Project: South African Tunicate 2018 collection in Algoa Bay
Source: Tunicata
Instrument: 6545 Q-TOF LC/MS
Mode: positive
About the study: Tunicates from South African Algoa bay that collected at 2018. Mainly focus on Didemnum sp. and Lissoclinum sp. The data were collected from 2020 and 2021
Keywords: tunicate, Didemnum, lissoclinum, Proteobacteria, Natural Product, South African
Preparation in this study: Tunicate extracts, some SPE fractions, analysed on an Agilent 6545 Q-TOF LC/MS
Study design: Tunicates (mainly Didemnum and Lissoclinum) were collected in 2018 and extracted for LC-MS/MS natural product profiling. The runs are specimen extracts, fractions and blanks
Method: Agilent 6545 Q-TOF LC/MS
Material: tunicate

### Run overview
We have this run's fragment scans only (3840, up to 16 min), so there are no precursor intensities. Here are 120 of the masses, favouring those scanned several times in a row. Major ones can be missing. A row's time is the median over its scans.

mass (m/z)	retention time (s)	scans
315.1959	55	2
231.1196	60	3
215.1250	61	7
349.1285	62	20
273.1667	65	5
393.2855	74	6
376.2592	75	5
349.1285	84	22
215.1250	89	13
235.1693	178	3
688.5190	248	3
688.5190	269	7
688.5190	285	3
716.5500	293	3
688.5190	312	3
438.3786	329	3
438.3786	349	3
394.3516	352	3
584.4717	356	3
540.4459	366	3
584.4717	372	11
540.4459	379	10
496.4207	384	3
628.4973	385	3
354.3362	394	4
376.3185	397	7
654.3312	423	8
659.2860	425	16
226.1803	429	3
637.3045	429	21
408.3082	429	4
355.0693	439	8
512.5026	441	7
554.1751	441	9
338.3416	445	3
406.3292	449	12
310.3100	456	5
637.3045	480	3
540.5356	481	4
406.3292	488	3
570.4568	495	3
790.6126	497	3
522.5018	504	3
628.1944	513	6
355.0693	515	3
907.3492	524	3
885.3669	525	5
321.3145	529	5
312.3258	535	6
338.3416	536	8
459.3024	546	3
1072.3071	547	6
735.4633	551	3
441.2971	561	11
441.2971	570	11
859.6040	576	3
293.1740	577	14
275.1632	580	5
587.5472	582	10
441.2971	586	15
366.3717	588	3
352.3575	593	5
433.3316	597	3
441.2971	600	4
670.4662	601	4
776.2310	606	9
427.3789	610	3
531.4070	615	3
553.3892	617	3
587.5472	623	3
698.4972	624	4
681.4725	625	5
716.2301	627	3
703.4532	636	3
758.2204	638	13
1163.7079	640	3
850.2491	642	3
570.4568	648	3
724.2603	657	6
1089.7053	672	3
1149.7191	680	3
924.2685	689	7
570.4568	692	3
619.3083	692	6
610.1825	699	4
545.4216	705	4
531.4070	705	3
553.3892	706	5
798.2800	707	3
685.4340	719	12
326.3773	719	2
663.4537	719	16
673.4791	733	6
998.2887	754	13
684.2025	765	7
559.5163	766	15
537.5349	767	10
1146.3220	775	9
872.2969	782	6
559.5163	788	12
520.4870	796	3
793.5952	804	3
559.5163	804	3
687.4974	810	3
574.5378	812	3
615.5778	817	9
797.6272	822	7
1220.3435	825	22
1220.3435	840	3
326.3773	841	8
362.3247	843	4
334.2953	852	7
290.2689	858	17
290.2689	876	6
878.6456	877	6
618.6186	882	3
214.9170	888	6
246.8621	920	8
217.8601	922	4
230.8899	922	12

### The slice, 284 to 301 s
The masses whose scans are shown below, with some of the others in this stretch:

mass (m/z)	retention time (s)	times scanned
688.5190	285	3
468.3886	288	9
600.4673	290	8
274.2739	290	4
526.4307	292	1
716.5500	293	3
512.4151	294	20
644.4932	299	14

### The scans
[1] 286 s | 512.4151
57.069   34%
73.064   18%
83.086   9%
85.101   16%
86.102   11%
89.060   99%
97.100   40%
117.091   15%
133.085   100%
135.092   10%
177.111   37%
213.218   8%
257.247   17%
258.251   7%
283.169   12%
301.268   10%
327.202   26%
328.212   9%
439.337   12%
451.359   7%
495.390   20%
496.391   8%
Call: Tentatively Dodecylheptaglycol, CCCCCCCCCCCCOCCOCCOCCOCCOCCOCCOCCO or a related isomer (C26H54O8, [M+NH4]+). Likely class: Organooxygen compounds.
Peak formulas, by exact mass:
  57.069 = C4H9+
  83.086 = C6H11+
  85.101 = C6H13+
  89.060 = C4H9O2+
  97.100 = C7H13+
  117.091 = C6H13O2+
  133.085 = C6H13O3+
  257.247 = C16H33O2+
  327.202 = C14H31O8+
  495.390 = C26H55O8+

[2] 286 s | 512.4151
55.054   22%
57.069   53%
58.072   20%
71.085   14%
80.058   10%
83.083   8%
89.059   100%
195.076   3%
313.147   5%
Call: Tentatively Dodecylheptaglycol, CCCCCCCCCCCCOCCOCCOCCOCCOCCOCCOCCO or a related isomer (C26H54O8, [M+NH4]+). Likely class: Organooxygen compounds.
Peak formulas, by exact mass:
  55.054 = C4H7+
  57.069 = C4H9+
  71.085 = C5H11+
  89.059 = C4H9O2+

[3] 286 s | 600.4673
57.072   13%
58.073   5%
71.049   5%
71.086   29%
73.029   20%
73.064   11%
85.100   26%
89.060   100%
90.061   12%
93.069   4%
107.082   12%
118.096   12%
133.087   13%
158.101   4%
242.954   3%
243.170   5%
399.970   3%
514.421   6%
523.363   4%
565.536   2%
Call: Tentatively Polidocanol, CCCCCCCCCCCCOCCOCCOCCOCCOCCOCCOCCOCCOCCO or a related isomer (C30H62O10, [M+NH4]+). A better scan would help confirm this.
Peak formulas, by exact mass:
  71.049 = C4H7O+
  71.086 = C5H11+
  73.029 = C3H5O2+
  73.064 = C4H9O+
  85.100 = C6H13+
  89.060 = C4H9O2+

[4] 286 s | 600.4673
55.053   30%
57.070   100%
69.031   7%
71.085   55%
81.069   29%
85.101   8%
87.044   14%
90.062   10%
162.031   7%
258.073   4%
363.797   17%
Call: Likely Polidocanol, CCCCCCCCCCCCOCCOCCOCCOCCOCCOCCOCCOCCOCCO or a close isomer (C30H62O10, [M+NH4]+). Likely class: Organooxygen compounds.
Peak formulas, by exact mass:
  55.053 = C4H7+
  57.070 = C4H9+
  71.085 = C5H11+
  85.101 = C6H13+
  87.044 = C4H7O2+

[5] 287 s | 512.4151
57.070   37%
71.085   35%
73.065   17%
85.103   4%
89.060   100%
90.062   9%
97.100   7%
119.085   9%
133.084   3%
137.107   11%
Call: Tentatively Dodecylheptaglycol, CCCCCCCCCCCCOCCOCCOCCOCCOCCOCCOCCO or a related isomer (C26H54O8, [M+NH4]+). Likely class: Organooxygen compounds.
Peak formulas, by exact mass:
  57.070 = C4H9+
  71.085 = C5H11+
  73.065 = C4H9O+
  89.060 = C4H9O2+
  97.100 = C7H13+
  119.085 = C9H11+

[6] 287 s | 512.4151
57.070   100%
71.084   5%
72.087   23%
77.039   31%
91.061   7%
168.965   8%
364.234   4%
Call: C26H58NO8+; most likely C26H54O8 as [M+NH4]+. No structure assigned. A better scan would help confirm this.
Possible structures for C26H54O8 [M+NH4]+ (probability):
  Dodecylheptaglycol, CCCCCCCCCCCCOCCOCCOCCOCCOCCOCCOCCO: 0.31
  CCCCCCCCOCCOCCOCCOCCOCCOCCOCCOCCCC: 0.04
  none of these: 0.65
Peak formulas, by exact mass:
  57.070 = C4H9+
  77.039 = C6H5+

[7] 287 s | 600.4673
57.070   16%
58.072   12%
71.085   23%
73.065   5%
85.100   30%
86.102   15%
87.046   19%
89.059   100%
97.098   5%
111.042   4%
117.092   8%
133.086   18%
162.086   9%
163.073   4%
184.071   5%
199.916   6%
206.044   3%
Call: [M+NH4]+ of C30H62O10: Polidocanol, CCCCCCCCCCCCOCCOCCOCCOCCOCCOCCOCCOCCOCCO, or an isomer much like it. Likely class: Organooxygen compounds. A better scan would help confirm this.
Possible structures for C30H62O10 [M+NH4]+ (probability):
  Polidocanol, CCCCCCCCCCCCOCCOCCOCCOCCOCCOCCOCCOCCOCCO: 0.39
  CCCCCCCCOCCOCCOCCOCCOCCOCCOCCOCCOCCOCCCC: 0.08
  CCCCCCOCCOCCOCCOCCOCCOCCOCCOCCOCCOCCCCCC: 0.03
  CCCCCCCCCCCCC(O)COCCOCCOCCOCCOCCOCCOCCOCCO: 0.03
  CCCCCCCCCCOCCOCCOCCOCCOCCOCCOCCOCCOCCOCC: 0.03
  none of these: 0.44
Peak formulas, by exact mass:
  57.070 = C4H9+
  71.085 = C5H11+
  73.065 = C4H9O+
  85.100 = C6H13+
  89.059 = C4H9O2+
  117.092 = C6H13O2+
  133.086 = C6H13O3+

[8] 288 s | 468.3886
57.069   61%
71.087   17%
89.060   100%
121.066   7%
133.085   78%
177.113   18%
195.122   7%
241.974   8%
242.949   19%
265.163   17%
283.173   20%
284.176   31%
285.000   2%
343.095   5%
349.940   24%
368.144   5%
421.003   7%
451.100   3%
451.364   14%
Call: Tentatively Hexaethylene glycol monododecyl ether, CCCCCCCCCCCCOCCOCCOCCOCCOCCOCCO or a related isomer (C24H50O7, [M+NH4]+). Likely class: Organooxygen compounds. A better scan would help confirm this.
Peak formulas, by exact mass:
  57.069 = C4H9+
  121.066 = C8H9O+
  195.122 = C8H19O5+
  451.364 = C24H51O7+

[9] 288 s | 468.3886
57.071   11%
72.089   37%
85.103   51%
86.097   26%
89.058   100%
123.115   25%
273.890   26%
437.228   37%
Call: Composition C24H54NO7+; not identified further. A better scan would help confirm this. Much of the strong signal is not assigned to this ion.

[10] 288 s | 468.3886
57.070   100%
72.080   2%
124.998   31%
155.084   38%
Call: Best ion formula, uncertain: C24H54NO7+. A better scan would help confirm this.
Possible structures for C24H50O7 [M+NH4]+ (probability):
  Hexaethylene glycol monododecyl ether, CCCCCCCCCCCCOCCOCCOCCOCCOCCOCCO: 0.18
  none of these: 0.82
Peak formulas, by exact mass:
  57.070 = C4H9+

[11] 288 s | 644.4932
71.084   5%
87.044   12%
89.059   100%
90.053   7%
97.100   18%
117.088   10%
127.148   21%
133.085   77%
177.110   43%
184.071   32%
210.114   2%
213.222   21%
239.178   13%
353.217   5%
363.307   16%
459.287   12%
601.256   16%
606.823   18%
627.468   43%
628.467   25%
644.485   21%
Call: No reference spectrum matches. Formula: undetermined. Neutral losses: NH3 to 627.468. Small ions: 127.148 C9H19+, 97.100 C7H13+, 89.059 C4H9O2+, 87.044 C4H7O2+. Commonly read as 89.059 (polyethylene glycol unit), though other structures fit.

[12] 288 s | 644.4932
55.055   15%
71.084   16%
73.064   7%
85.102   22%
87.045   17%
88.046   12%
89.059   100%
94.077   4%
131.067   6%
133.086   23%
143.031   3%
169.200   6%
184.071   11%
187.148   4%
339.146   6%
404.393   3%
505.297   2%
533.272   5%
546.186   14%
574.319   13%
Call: C32H70NO11+; most likely C32H66O11 as [M+NH4]+. No structure assigned. Likely class: Organooxygen compounds. A better scan would help confirm this.
Possible structures for C32H66O11 [M+NH4]+ (probability):
  CCCCCCCCCCCCOCCOCCOCCOCCOCCOCCOCCOCCOCCOCCO: 0.46
  none of these: 0.54
Peak formulas, by exact mass:
  55.055 = C4H7+
  73.064 = C4H9O+
  87.045 = C4H7O2+
  89.059 = C4H9O2+
  133.086 = C6H13O3+

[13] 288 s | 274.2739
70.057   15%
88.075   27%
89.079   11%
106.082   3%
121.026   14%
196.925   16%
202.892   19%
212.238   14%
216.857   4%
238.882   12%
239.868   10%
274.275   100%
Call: Best ion formula, uncertain: C16H36NO2+.

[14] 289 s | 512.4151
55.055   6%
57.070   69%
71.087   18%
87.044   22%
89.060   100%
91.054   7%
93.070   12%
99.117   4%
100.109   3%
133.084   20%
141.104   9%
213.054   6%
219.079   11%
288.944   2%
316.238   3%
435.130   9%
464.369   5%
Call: Tentatively Dodecylheptaglycol, CCCCCCCCCCCCOCCOCCOCCOCCOCCOCCOCCO or a related isomer (C26H54O8, [M+NH4]+). Likely class: Organooxygen compounds.
Peak formulas, by exact mass:
  55.055 = C4H7+
  57.070 = C4H9+
  87.044 = C4H7O2+
  89.060 = C4H9O2+
  91.054 = C7H7+
  93.070 = C7H9+
  99.117 = C7H15+

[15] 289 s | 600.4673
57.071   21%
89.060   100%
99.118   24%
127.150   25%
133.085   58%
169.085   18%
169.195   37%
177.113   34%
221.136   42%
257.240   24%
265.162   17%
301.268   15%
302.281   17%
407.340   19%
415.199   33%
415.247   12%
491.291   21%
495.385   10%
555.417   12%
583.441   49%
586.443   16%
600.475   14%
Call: Tentatively Polidocanol, CCCCCCCCCCCCOCCOCCOCCOCCOCCOCCOCCOCCOCCO or a related isomer (C30H62O10, [M+NH4]+).

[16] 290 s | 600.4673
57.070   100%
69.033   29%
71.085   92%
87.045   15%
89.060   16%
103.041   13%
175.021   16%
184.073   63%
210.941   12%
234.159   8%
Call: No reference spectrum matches. Formula: undetermined. Small ions: 89.060 C4H9O2+, 87.045 C4H7O2+, 71.085 C5H11+, 57.070 C4H9+. Commonly read as 89.060 (polyethylene glycol unit), though other structures fit.

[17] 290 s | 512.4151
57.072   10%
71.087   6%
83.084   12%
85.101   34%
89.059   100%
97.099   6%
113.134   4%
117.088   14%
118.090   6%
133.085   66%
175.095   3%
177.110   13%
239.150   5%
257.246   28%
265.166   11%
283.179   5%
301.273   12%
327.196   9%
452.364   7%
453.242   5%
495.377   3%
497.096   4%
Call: C26H58NO8+; most likely C26H54O8 as [M+NH4]+. No structure assigned. A better scan would help confirm this.
Possible structures for C26H54O8 [M+NH4]+ (probability):
  Dodecylheptaglycol, CCCCCCCCCCCCOCCOCCOCCOCCOCCOCCOCCO: 0.35
  none of these: 0.65
Peak formulas, by exact mass:
  85.101 = C6H13+
  89.059 = C4H9O2+
  133.085 = C6H13O3+
  239.150 = C10H23O6+
  257.246 = C16H33O2+

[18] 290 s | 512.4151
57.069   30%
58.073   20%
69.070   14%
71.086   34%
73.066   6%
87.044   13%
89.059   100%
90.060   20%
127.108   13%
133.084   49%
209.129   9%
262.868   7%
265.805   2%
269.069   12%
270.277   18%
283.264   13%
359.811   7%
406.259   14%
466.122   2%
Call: C26H58NO8+; most likely C26H54O8 as [M+NH4]+. No structure assigned. A better scan would help confirm this.
Possible structures for C26H54O8 [M+NH4]+ (probability):
  Dodecylheptaglycol, CCCCCCCCCCCCOCCOCCOCCOCCOCCOCCOCCO: 0.35
  none of these: 0.65
Peak formulas, by exact mass:
  57.069 = C4H9+
  69.070 = C5H9+
  71.086 = C5H11+
  87.044 = C4H7O2+
  89.059 = C4H9O2+

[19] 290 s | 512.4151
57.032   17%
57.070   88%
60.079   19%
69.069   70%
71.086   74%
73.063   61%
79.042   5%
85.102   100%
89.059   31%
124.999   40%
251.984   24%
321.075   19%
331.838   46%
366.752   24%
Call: Likely Dodecylheptaglycol, CCCCCCCCCCCCOCCOCCOCCOCCOCCOCCOCCO or a close isomer (C26H54O8, [M+NH4]+).
Peak formulas, by exact mass:
  57.070 = C4H9+
  69.069 = C5H9+
  71.086 = C5H11+
  85.102 = C6H13+
  89.059 = C4H9O2+

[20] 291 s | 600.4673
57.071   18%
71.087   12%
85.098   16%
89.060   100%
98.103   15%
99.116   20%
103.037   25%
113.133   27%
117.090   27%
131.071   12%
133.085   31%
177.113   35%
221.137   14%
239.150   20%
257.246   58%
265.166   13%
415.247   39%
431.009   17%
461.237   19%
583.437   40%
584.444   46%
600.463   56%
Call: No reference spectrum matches. Formula: undetermined. Small ions: 131.071 C6H11O3+, 113.133 C8H17+, 99.116 C7H15+, 89.060 C4H9O2+. Commonly read as 89.060 (polyethylene glycol unit), though other structures fit.

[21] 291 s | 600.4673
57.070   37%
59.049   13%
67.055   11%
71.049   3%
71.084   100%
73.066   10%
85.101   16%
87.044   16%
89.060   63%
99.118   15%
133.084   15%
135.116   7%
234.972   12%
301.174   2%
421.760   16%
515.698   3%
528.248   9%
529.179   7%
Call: Likely Polidocanol, CCCCCCCCCCCCOCCOCCOCCOCCOCCOCCOCCOCCOCCO or a close isomer (C30H62O10, [M+NH4]+).

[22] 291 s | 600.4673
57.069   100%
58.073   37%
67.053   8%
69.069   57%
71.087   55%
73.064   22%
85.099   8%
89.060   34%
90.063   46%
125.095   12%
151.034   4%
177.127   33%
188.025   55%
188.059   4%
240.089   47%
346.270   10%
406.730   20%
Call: Composition C30H66NO10+; not identified further.

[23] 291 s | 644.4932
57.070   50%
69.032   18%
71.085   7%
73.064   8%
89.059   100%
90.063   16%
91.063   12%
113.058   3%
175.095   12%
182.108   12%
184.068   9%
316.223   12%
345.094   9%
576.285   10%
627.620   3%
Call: Likely CCCCCCCCCCCCOCCOCCOCCOCCOCCOCCOCCOCCOCCOCCO or a close isomer (C32H66O11, [M+NH4]+).
Peak formulas, by exact mass:
  57.070 = C4H9+
  71.085 = C5H11+
  89.059 = C4H9O2+
  182.108 = C14H14+•

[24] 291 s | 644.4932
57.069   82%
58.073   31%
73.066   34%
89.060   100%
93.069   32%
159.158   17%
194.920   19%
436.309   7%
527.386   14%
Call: Tentatively CCCCCCCCCCCCOCCOCCOCCOCCOCCOCCOCCOCCOCCOCCO or a related isomer (C32H66O11, [M+NH4]+). A better scan would help confirm this.
Peak formulas, by exact mass:
  57.069 = C4H9+
  89.060 = C4H9O2+
  93.069 = C7H9+

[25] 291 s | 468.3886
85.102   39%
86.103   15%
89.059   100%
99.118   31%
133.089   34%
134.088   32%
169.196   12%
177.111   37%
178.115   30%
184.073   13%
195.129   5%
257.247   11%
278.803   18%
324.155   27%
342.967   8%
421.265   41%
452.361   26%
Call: Best ion formula, uncertain: C24H54NO7+.

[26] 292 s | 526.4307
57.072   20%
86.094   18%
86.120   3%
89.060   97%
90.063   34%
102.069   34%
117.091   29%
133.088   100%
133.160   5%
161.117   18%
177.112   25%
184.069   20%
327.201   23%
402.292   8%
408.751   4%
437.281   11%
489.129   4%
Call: Best ion formula, uncertain: C27H60NO8+. The call may need more than this one scan.
Peak formulas, by exact mass:
  117.091 = C6H13O2+
  161.117 = C8H17O3+
  327.201 = C14H31O8+

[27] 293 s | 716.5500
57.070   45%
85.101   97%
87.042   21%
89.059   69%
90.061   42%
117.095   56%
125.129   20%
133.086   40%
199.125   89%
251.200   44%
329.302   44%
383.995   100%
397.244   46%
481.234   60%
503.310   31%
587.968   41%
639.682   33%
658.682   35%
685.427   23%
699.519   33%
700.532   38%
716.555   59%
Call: Best ion formula, uncertain: C36H78NO12+. A better scan would help confirm this. Much of the strong signal is not assigned to this ion.

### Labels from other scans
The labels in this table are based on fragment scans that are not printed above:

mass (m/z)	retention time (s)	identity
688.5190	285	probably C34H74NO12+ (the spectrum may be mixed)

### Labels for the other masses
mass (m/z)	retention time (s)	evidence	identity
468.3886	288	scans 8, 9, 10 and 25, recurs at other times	tentatively Hexaethylene glycol monododecyl ether or an isomer, C24H50O7 [M+NH4]+, usually a lab contaminant (perhaps background, or a peak's tail)
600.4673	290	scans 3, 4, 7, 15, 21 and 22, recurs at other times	likely Polidocanol or an isomer, C30H62O10 [M+NH4]+, usually a lab contaminant (perhaps background, or a peak's tail)
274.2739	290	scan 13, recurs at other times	tentatively C16H36NO2+ (perhaps background, or a peak's tail)
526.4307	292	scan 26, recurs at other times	tentatively C27H60NO8+ (perhaps background, or a peak's tail)
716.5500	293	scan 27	tentatively C36H78NO12+ (the spectrum may be mixed)
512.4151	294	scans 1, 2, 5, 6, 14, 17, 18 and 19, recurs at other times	likely Dodecylheptaglycol or an isomer, C26H54O8 [M+NH4]+, usually a lab contaminant (perhaps background, or a peak's tail)
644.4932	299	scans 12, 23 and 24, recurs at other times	likely CCCCCCCCCCCCOCCOCCOCCOCCOCCOCCOCCOCCOCCOCCO or an isomer, C32H66O11 [M+NH4]+, usually a lab contaminant (perhaps background, or a peak's tail)